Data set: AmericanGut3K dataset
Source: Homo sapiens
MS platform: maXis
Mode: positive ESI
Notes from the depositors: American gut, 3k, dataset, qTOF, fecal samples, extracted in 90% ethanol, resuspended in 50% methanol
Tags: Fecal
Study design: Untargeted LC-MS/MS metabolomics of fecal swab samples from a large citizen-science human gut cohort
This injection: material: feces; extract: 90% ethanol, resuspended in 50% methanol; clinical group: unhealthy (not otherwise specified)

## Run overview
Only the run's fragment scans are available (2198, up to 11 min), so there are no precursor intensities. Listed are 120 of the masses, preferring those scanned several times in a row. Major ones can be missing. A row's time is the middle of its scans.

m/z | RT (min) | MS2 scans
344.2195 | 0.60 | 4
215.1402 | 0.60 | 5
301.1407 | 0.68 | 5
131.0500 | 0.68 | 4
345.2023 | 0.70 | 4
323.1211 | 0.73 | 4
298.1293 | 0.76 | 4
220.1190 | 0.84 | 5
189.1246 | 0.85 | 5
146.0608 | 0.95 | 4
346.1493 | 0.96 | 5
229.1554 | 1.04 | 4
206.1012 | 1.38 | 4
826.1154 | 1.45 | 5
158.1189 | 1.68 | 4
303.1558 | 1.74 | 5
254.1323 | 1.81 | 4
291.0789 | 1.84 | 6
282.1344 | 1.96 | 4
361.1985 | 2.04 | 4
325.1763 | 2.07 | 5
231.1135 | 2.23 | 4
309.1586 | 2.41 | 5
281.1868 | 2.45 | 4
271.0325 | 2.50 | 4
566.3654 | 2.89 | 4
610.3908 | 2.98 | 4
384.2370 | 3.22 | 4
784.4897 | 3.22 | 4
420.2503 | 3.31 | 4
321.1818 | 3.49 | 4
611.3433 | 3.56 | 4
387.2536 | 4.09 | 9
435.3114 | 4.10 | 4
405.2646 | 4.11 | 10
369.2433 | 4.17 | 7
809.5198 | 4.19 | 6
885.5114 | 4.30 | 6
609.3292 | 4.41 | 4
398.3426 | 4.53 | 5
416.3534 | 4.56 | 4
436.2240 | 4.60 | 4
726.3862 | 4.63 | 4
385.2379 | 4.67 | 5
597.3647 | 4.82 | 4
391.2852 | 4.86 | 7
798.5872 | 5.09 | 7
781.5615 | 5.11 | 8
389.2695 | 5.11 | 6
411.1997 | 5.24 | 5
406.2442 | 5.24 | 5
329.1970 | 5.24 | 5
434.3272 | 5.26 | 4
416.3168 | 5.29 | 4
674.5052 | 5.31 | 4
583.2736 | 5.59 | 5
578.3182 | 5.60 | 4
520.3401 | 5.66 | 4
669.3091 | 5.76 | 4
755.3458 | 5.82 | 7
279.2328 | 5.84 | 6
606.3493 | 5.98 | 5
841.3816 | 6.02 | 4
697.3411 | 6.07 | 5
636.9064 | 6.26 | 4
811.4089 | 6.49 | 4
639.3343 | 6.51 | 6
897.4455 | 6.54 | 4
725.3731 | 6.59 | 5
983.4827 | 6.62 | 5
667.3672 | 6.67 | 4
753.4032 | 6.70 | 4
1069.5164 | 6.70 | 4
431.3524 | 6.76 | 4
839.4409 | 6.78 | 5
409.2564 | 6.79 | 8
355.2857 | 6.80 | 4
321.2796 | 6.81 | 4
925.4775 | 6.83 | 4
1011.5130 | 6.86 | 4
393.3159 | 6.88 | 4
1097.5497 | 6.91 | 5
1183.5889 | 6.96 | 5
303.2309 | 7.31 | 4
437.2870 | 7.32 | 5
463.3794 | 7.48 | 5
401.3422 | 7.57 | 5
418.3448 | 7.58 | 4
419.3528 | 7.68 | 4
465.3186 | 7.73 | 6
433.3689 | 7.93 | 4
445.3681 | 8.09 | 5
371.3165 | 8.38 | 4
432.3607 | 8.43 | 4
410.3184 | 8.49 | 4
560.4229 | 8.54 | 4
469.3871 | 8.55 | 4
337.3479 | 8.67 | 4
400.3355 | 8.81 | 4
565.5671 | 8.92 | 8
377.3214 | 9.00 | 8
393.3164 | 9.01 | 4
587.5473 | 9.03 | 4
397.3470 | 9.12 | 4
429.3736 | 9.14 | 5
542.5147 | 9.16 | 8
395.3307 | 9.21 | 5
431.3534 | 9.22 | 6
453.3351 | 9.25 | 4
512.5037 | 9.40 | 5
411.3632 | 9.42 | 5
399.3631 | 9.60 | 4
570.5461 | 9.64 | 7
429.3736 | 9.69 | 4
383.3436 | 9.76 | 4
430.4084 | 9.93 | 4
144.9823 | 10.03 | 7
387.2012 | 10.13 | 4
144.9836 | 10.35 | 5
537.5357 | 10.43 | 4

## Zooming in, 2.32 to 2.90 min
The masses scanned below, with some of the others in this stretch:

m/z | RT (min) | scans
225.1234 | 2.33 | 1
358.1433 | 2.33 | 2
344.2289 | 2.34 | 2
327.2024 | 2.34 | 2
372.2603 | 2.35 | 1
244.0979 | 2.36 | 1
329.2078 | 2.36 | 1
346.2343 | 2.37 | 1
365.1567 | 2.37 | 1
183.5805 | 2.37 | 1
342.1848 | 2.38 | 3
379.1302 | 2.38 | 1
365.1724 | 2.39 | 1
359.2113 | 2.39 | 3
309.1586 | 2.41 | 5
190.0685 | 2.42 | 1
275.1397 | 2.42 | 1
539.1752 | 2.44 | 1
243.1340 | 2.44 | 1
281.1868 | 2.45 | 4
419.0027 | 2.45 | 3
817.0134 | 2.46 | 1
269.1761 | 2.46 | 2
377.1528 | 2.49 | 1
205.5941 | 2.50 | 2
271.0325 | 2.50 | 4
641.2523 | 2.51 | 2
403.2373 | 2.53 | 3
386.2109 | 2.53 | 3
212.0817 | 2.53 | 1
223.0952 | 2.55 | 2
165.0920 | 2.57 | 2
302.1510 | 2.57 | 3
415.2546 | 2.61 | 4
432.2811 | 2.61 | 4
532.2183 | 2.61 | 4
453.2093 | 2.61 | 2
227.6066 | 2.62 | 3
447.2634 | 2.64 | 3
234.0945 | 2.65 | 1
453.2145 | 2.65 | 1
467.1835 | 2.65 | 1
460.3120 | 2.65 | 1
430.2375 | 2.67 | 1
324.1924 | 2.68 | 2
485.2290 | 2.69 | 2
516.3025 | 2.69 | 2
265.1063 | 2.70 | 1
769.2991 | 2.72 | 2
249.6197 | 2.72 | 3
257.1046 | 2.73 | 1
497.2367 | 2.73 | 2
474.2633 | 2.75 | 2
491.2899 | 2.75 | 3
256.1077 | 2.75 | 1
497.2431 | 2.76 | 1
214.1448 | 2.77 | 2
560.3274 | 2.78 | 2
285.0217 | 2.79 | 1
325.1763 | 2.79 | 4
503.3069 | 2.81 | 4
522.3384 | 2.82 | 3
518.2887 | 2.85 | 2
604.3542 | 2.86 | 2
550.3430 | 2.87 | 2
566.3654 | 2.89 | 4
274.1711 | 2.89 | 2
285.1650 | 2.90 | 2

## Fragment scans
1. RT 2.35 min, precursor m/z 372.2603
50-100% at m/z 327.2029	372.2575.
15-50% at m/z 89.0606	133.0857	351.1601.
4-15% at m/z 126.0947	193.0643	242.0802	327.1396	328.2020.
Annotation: Losses from the precursor: C2H7N to 327.2029. Small ions: 89.0606 C4H9O2+. No formula scored well. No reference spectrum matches.

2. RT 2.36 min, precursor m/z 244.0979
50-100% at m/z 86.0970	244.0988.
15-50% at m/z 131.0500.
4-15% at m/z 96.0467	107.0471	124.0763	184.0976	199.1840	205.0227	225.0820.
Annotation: Ion formula probably C14H14NO3+. A better scan would help confirm this.

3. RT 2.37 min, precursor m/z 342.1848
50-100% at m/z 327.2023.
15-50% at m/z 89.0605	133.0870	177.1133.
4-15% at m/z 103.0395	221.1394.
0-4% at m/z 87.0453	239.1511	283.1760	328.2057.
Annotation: Likely magnesium adduct ion: MgC18H28N3S+.

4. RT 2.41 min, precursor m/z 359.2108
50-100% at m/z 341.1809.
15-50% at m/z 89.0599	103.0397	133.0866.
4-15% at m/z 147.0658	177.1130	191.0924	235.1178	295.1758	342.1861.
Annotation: Likely magnesium adduct ion: MgC17H35O4S+.

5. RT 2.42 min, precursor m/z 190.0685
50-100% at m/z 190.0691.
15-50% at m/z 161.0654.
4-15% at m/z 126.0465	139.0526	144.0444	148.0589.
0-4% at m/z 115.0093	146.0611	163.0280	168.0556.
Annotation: Losses from the precursor: C2H2O to 148.0589. No formula scored well. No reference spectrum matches.

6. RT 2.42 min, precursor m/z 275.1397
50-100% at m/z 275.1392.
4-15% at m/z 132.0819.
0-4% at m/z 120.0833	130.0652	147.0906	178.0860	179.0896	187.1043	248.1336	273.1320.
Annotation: Ion formula probably C15H19N2O3+.

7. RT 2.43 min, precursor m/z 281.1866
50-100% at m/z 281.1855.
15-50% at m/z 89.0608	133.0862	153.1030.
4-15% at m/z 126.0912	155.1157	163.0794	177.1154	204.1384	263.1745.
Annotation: Ion C15H25N2O3+, likely [M+H]+ of C15H24N2O3; structure open.

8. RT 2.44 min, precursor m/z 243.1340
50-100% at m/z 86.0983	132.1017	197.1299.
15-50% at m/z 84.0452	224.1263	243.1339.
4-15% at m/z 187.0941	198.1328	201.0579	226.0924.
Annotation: Ion C11H19N2O4+, likely [M+H]+ of C11H18N2O4; structure open.

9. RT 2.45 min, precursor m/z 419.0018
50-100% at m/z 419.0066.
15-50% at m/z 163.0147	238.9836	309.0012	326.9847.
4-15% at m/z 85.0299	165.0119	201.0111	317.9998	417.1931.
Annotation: Ion formula probably C12H19Cl3NaO8+. A better scan would help confirm this.

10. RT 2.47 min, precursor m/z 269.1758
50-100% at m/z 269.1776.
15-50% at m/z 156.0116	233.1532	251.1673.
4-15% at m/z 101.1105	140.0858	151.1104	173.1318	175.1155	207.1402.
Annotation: Losses from the precursor: H2O to 251.1673. No formula scored well. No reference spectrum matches.

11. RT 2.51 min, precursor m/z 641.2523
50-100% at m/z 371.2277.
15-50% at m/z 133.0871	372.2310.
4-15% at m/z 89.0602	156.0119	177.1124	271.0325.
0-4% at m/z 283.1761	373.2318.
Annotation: Small ions: 133.0871 C6H13O3+, 89.0602 C4H9O2+. No formula scored well. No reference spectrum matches.

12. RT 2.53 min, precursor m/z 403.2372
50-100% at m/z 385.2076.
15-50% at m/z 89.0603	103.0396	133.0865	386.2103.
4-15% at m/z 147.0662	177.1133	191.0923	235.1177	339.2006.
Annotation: Likely magnesium adduct ion: MgC14H36N4O6Na+.

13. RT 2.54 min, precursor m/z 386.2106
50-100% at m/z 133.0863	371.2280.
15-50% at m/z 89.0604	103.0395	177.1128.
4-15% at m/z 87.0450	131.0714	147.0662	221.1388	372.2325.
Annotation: Likely magnesium adduct ion: MgC13H34N2O9+. A better scan would help confirm this.

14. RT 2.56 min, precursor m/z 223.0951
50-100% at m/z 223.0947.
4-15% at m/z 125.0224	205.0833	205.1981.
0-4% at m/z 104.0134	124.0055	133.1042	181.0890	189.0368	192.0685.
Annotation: No formula scored well. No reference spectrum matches.

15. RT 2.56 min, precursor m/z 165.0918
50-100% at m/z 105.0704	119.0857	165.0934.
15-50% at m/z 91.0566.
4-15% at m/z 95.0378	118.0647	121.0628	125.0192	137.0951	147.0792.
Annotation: Losses from the precursor: CH2O2 to 119.0857, C2H4O2 to 105.0704. Ranked ion formulas (unconfirmed): C10H13O2+, score 0.96. Top candidate: [M+H]+ of C10H12O2. Assuming C10H13O2+: fragments: 119.0857 C9H11+, 105.0704 C8H9+. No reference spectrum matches.

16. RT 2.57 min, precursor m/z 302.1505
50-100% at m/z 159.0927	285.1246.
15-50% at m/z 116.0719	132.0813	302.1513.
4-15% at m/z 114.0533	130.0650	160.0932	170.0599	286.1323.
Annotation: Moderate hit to trp-pro, NC(Cc1c[nH]c2ccccc12)C(=O)N1CCCC1C(=O)O; C16H19N3O3 as [M+H]+. The formula is firmer than the structure.
Annotated peaks: 132.0813 C9H10N+ | 159.0927 C10H11N2+ | 170.0599 C11H8NO+ | 285.1246 C16H17N2O3+ (loss of NH3) | 302.1513 C16H20N3O3+ precursor

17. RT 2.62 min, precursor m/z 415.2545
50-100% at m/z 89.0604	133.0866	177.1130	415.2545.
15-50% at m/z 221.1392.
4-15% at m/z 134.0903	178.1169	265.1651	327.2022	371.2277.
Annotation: C18H38O10, seen as [M+H]+. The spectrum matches Nonaethylene glycol, C(COCCOCCOCCOCCO)OCCOCCOCCOCCO (MSI level 2). Compound class: Organic oxygen compounds > Organooxygen compounds.
Annotated peaks: 89.0604 C4H9O2+ | 133.0866 C6H13O3+ | 177.1130 C8H17O4+ | 221.1392 C10H21O5+ | 265.1651 C12H25O6+ | 327.2022 C14H31O8+ (loss of C4H8O2) | 371.2277 C16H35O9+ (loss of C2H4O) | 415.2545 C18H39O10+ precursor

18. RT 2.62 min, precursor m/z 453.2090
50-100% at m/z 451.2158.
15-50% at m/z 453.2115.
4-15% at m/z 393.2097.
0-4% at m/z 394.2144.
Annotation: Comes out with scan 17, and the two masses fit one molecule, C18H38O10, as [M+H]+ there and [M+K]+ here. The ion is then C18H38KO10+.

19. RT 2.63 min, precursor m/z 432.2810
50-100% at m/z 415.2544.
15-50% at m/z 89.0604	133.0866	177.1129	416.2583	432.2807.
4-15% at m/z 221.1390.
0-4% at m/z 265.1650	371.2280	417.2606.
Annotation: Appears at about the same time as scan 17, and the two masses fit one molecule, C18H38O10, as [M+H]+ there and [M+NH4]+ here. [M+NH4]+ of C18H38O10, probably Nonaethylene glycol, OCCOCCOCCOCCOCCOCCOCCOCCOCCO. Likely class: Organooxygen compounds.
Ranked candidates for C18H38O10 [M+NH4]+: Nonaethylene glycol, OCCOCCOCCOCCOCCOCCOCCOCCOCCO, p=87% | other, p=13%
Annotated peaks: 89.0604 C4H9O2+ | 133.0866 C6H13O3+ | 177.1129 C8H17O4+ | 221.1390 C10H21O5+ | 415.2544 C18H39O10+ (loss of NH3) | 432.2807 C18H42NO10+ precursor

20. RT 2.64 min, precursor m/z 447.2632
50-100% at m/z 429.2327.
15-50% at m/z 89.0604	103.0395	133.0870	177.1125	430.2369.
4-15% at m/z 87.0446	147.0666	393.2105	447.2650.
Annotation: Small ions: 133.0870 C6H13O3+, 103.0395 C4H7O3+, 89.0604 C4H9O2+, 87.0446 C4H7O2+. Ranked ion formulas (unconfirmed): C20H39N4O5S+, score 0.32. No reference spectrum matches.

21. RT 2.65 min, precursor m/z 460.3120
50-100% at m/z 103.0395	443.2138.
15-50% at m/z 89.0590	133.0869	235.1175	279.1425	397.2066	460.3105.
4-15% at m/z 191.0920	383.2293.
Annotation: Ion formula probably C20H46NO10+. A better scan would help confirm this.

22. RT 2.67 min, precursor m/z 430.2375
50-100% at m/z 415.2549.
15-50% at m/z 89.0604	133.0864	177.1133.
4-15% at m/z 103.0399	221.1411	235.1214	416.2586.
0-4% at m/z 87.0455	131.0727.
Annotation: Small ions: 103.0399 C4H7O3+, 89.0604 C4H9O2+. No formula scored well. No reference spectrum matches.

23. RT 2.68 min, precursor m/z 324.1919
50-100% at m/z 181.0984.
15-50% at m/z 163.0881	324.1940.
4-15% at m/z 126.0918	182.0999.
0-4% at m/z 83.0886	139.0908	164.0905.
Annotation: The ion is C16H26N3O4+. A better scan would help confirm this.
Annotated peaks: 126.0918 C7H12NO+ | 163.0881 C9H11N2O+ | 181.0984 C9H13N2O2+ | 324.1940 C16H26N3O4+ precursor

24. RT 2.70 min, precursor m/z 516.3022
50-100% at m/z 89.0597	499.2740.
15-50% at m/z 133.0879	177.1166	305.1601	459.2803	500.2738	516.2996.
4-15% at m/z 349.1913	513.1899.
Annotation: Ion formula probably C22H46NO12+. A better scan would help confirm this.

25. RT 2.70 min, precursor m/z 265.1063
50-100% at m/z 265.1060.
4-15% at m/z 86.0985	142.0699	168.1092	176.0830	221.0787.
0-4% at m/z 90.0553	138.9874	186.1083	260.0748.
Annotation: Ion formula probably C12H18NaO5+. Another ion of the same compound would help confirm this.

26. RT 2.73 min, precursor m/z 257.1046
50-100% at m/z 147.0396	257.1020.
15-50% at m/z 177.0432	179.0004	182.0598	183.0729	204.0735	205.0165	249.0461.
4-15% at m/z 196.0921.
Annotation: No formula scored well. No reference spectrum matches.

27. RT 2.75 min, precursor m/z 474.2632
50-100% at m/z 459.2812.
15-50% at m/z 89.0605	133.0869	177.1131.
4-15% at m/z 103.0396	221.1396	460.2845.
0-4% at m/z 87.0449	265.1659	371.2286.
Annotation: Small ions: 133.0869 C6H13O3+, 103.0396 C4H7O3+, 89.0605 C4H9O2+. No formula scored well. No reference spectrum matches.

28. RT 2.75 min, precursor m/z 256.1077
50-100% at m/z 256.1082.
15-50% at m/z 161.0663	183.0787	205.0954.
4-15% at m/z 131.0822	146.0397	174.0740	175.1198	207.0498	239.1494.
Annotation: Small ions: 131.0822 C5H11N2O2+. No formula scored well. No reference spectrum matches.

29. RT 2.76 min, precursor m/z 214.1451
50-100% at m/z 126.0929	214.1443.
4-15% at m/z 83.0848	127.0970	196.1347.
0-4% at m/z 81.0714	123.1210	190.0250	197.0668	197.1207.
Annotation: Ion C11H20NO3+, likely [M+H]+ of C11H19NO3; structure open. A better scan would help confirm this.
Annotated peaks: 126.0929 C7H12NO+ (loss of C4H8O2) | 196.1347 C11H18NO2+ (loss of H2O) | 214.1443 C11H20NO3+ precursor

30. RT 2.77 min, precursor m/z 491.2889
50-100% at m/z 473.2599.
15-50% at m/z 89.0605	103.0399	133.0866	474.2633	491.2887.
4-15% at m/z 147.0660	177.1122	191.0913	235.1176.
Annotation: Small ions: 103.0399 C4H7O3+, 89.0605 C4H9O2+. Ranked ion formulas (unconfirmed): C22H43N4O6S+, score 0.30. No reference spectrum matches.

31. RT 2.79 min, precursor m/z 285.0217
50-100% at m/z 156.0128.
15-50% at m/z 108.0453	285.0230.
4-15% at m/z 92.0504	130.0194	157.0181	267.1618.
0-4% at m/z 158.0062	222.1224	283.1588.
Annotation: [M+H]+ of C10H9ClN4O2S, probably Sulfachloropyridazine, Nc1ccc(S(=O)(=O)Nc2ccc(Cl)nn2)cc1. Likely class: Benzene and substituted derivatives.
Ranked candidates for C10H9ClN4O2S [M+H]+: Sulfachloropyridazine, Nc1ccc(S(=O)(=O)Nc2ccc(Cl)nn2)cc1, p=87% | Sulfaclozine, Nc1ccc(S(=O)(=O)Nc2cncc(Cl)n2)cc1, p=4% | other, p=9%
Annotated peaks: 92.0504 C6H6N+ | 108.0453 C6H6NO+ | 156.0128 C6H6NO2S+ | 285.0230 C10H10ClN4O2S+ precursor

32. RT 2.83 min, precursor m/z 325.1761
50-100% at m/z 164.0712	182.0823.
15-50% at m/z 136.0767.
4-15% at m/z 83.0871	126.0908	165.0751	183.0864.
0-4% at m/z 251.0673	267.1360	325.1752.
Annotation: Ion formula probably C16H25N2O5+. Another ion of the same compound would help confirm this.
Annotated peaks: 136.0767 C8H10NO+ | 164.0712 C9H10NO2+ | 182.0823 C9H12NO3+ | 325.1752 C16H25N2O5+ precursor

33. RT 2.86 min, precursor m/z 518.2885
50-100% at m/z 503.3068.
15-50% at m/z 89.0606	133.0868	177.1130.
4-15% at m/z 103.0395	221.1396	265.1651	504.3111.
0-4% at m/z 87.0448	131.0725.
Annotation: Small ions: 103.0395 C4H7O3+, 89.0606 C4H9O2+. No formula scored well. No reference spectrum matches.

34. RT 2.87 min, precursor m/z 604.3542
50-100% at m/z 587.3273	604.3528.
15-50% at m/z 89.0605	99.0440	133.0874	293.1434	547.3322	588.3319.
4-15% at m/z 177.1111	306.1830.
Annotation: Ion C26H54NO14+, likely [M+NH4]+ of C26H50O14; structure open.
Ranked candidates for C26H50O14 [M+NH4]+: OCCOCCOCCOCCOCCOC1COC2C(OCCOCCOCCOCCOCCO)COC12 (in silico), p=10% | O=C(CCCCC(=O)OCCOCCOCCOCCOCCO)OCCOCCOCCOCCOCCO (in silico), p=4% | other, p=86%
Annotated peaks: 89.0605 C4H9O2+ | 99.0440 C5H7O2+ | 133.0874 C6H13O3+ | 293.1434 C19H19NO2+• | 547.3322 C24H51O13+ (loss of C2H3NO) | 587.3273 C26H51O14+ (loss of NH3) | 604.3528 C26H54NO14+ precursor

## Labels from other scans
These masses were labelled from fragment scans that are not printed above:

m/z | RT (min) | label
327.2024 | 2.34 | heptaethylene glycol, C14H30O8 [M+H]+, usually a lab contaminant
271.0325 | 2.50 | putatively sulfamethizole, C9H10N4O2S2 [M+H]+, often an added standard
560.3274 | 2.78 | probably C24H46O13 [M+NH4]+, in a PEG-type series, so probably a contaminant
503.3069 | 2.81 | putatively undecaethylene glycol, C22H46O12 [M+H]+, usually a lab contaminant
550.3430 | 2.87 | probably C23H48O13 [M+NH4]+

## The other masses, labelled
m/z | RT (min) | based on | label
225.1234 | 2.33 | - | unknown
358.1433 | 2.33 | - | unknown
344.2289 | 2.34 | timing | probably [M+NH4]+ of the molecule that gives 327.2024 (heptaethylene glycol), usually a lab contaminant
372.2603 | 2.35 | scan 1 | unknown
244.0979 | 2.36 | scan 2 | tentatively C14H14NO3+
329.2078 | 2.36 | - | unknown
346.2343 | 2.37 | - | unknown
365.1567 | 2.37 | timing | probably [M+K]+ of the molecule that gives 327.2024 (heptaethylene glycol), usually a lab contaminant
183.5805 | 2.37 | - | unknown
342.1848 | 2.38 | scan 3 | probably a magnesium adduct ion, in a PEG-type series, so probably a contaminant
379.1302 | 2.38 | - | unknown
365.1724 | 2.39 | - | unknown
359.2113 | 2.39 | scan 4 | probably a magnesium adduct ion, in a PEG-type series, so probably a contaminant
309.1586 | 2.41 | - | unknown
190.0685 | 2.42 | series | probably a PEG-type polymer or detergent, in a series 44.026 Da apart in neutral mass
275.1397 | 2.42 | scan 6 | tentatively C15H19N2O3+
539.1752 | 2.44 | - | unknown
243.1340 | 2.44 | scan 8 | probably C11H18N2O4 [M+H]+
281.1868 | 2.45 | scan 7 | probably C15H24N2O3 [M+H]+
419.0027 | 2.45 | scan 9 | tentatively C12H19Cl3NaO8+
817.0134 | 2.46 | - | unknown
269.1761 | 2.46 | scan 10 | unknown
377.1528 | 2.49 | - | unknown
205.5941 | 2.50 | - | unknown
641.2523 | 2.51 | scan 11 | unknown
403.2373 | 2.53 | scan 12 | probably a magnesium adduct ion, in a PEG-type series, so probably a contaminant
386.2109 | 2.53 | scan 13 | probably a magnesium adduct ion, in a PEG-type series, so probably a contaminant
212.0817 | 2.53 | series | probably a PEG-type polymer or detergent, in a series 44.026 Da apart in neutral mass
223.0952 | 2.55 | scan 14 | unknown
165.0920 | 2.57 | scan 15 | unknown
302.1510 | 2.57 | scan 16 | tentatively trp-pro or an isomer, C16H19N3O3 [M+H]+
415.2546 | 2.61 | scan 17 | putatively Nonaethylene glycol, C18H38O10 [M+H]+, usually a lab contaminant
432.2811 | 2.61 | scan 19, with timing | probably [M+NH4]+ of the molecule that gives 415.2546 (putatively Nonaethylene glycol), usually a lab contaminant
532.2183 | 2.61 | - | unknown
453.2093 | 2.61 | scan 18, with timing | probably [M+K]+ of the molecule that gives 415.2546 (putatively Nonaethylene glycol), usually a lab contaminant
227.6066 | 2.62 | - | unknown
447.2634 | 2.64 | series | probably a PEG-type polymer or detergent, in a series 44.026 Da apart in neutral mass
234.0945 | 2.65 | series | probably a PEG-type polymer or detergent, in a series 44.026 Da apart in neutral mass
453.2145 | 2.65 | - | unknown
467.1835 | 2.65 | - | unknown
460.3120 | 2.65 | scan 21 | tentatively C20H46NO10+
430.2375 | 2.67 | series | probably a PEG-type polymer or detergent, in a series 44.026 Da apart in neutral mass
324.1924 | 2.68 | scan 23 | probably C16H26N3O4+
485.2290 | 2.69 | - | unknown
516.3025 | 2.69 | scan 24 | tentatively C22H46NO12+, in a PEG-type series, so probably a contaminant
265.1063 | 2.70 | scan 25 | tentatively C12H18NaO5+
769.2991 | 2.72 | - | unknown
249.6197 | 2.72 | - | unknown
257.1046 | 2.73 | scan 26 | unknown
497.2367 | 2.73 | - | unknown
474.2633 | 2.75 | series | probably a PEG-type polymer or detergent, in a series 44.026 Da apart in neutral mass
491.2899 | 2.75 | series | probably a PEG-type polymer or detergent, in a series 44.026 Da apart in neutral mass
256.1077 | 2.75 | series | probably a PEG-type polymer or detergent, in a series 44.026 Da apart in neutral mass
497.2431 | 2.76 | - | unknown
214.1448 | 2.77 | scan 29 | probably C11H19NO3 [M+H]+
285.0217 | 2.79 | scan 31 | likely Sulfachloropyridazine, C10H9ClN4O2S [M+H]+, often an added standard
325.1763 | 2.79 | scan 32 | tentatively C16H25N2O5+
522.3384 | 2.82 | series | probably a PEG-type polymer or detergent, in a series 44.026 Da apart in neutral mass
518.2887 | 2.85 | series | probably a PEG-type polymer or detergent, in a series 44.026 Da apart in neutral mass
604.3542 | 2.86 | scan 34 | probably C26H50O14 [M+NH4]+, in a PEG-type series, so probably a contaminant
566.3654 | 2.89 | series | probably a PEG-type polymer or detergent, in a series 44.026 Da apart in neutral mass
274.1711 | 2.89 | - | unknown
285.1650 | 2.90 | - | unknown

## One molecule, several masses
- At 2.34 min, 3 masses probably come from one molecule, heptaethylene glycol (C14H30O8), usually a lab contaminant: 327.2024 [M+H]+, 344.2289 [M+NH4]+ and 365.1567 [M+K]+.
- At 2.61 min, 3 masses probably come from one molecule, putatively Nonaethylene glycol (C18H38O10), usually a lab contaminant: 415.2546 [M+H]+, 432.2811 [M+NH4]+ and 453.2093 [M+K]+.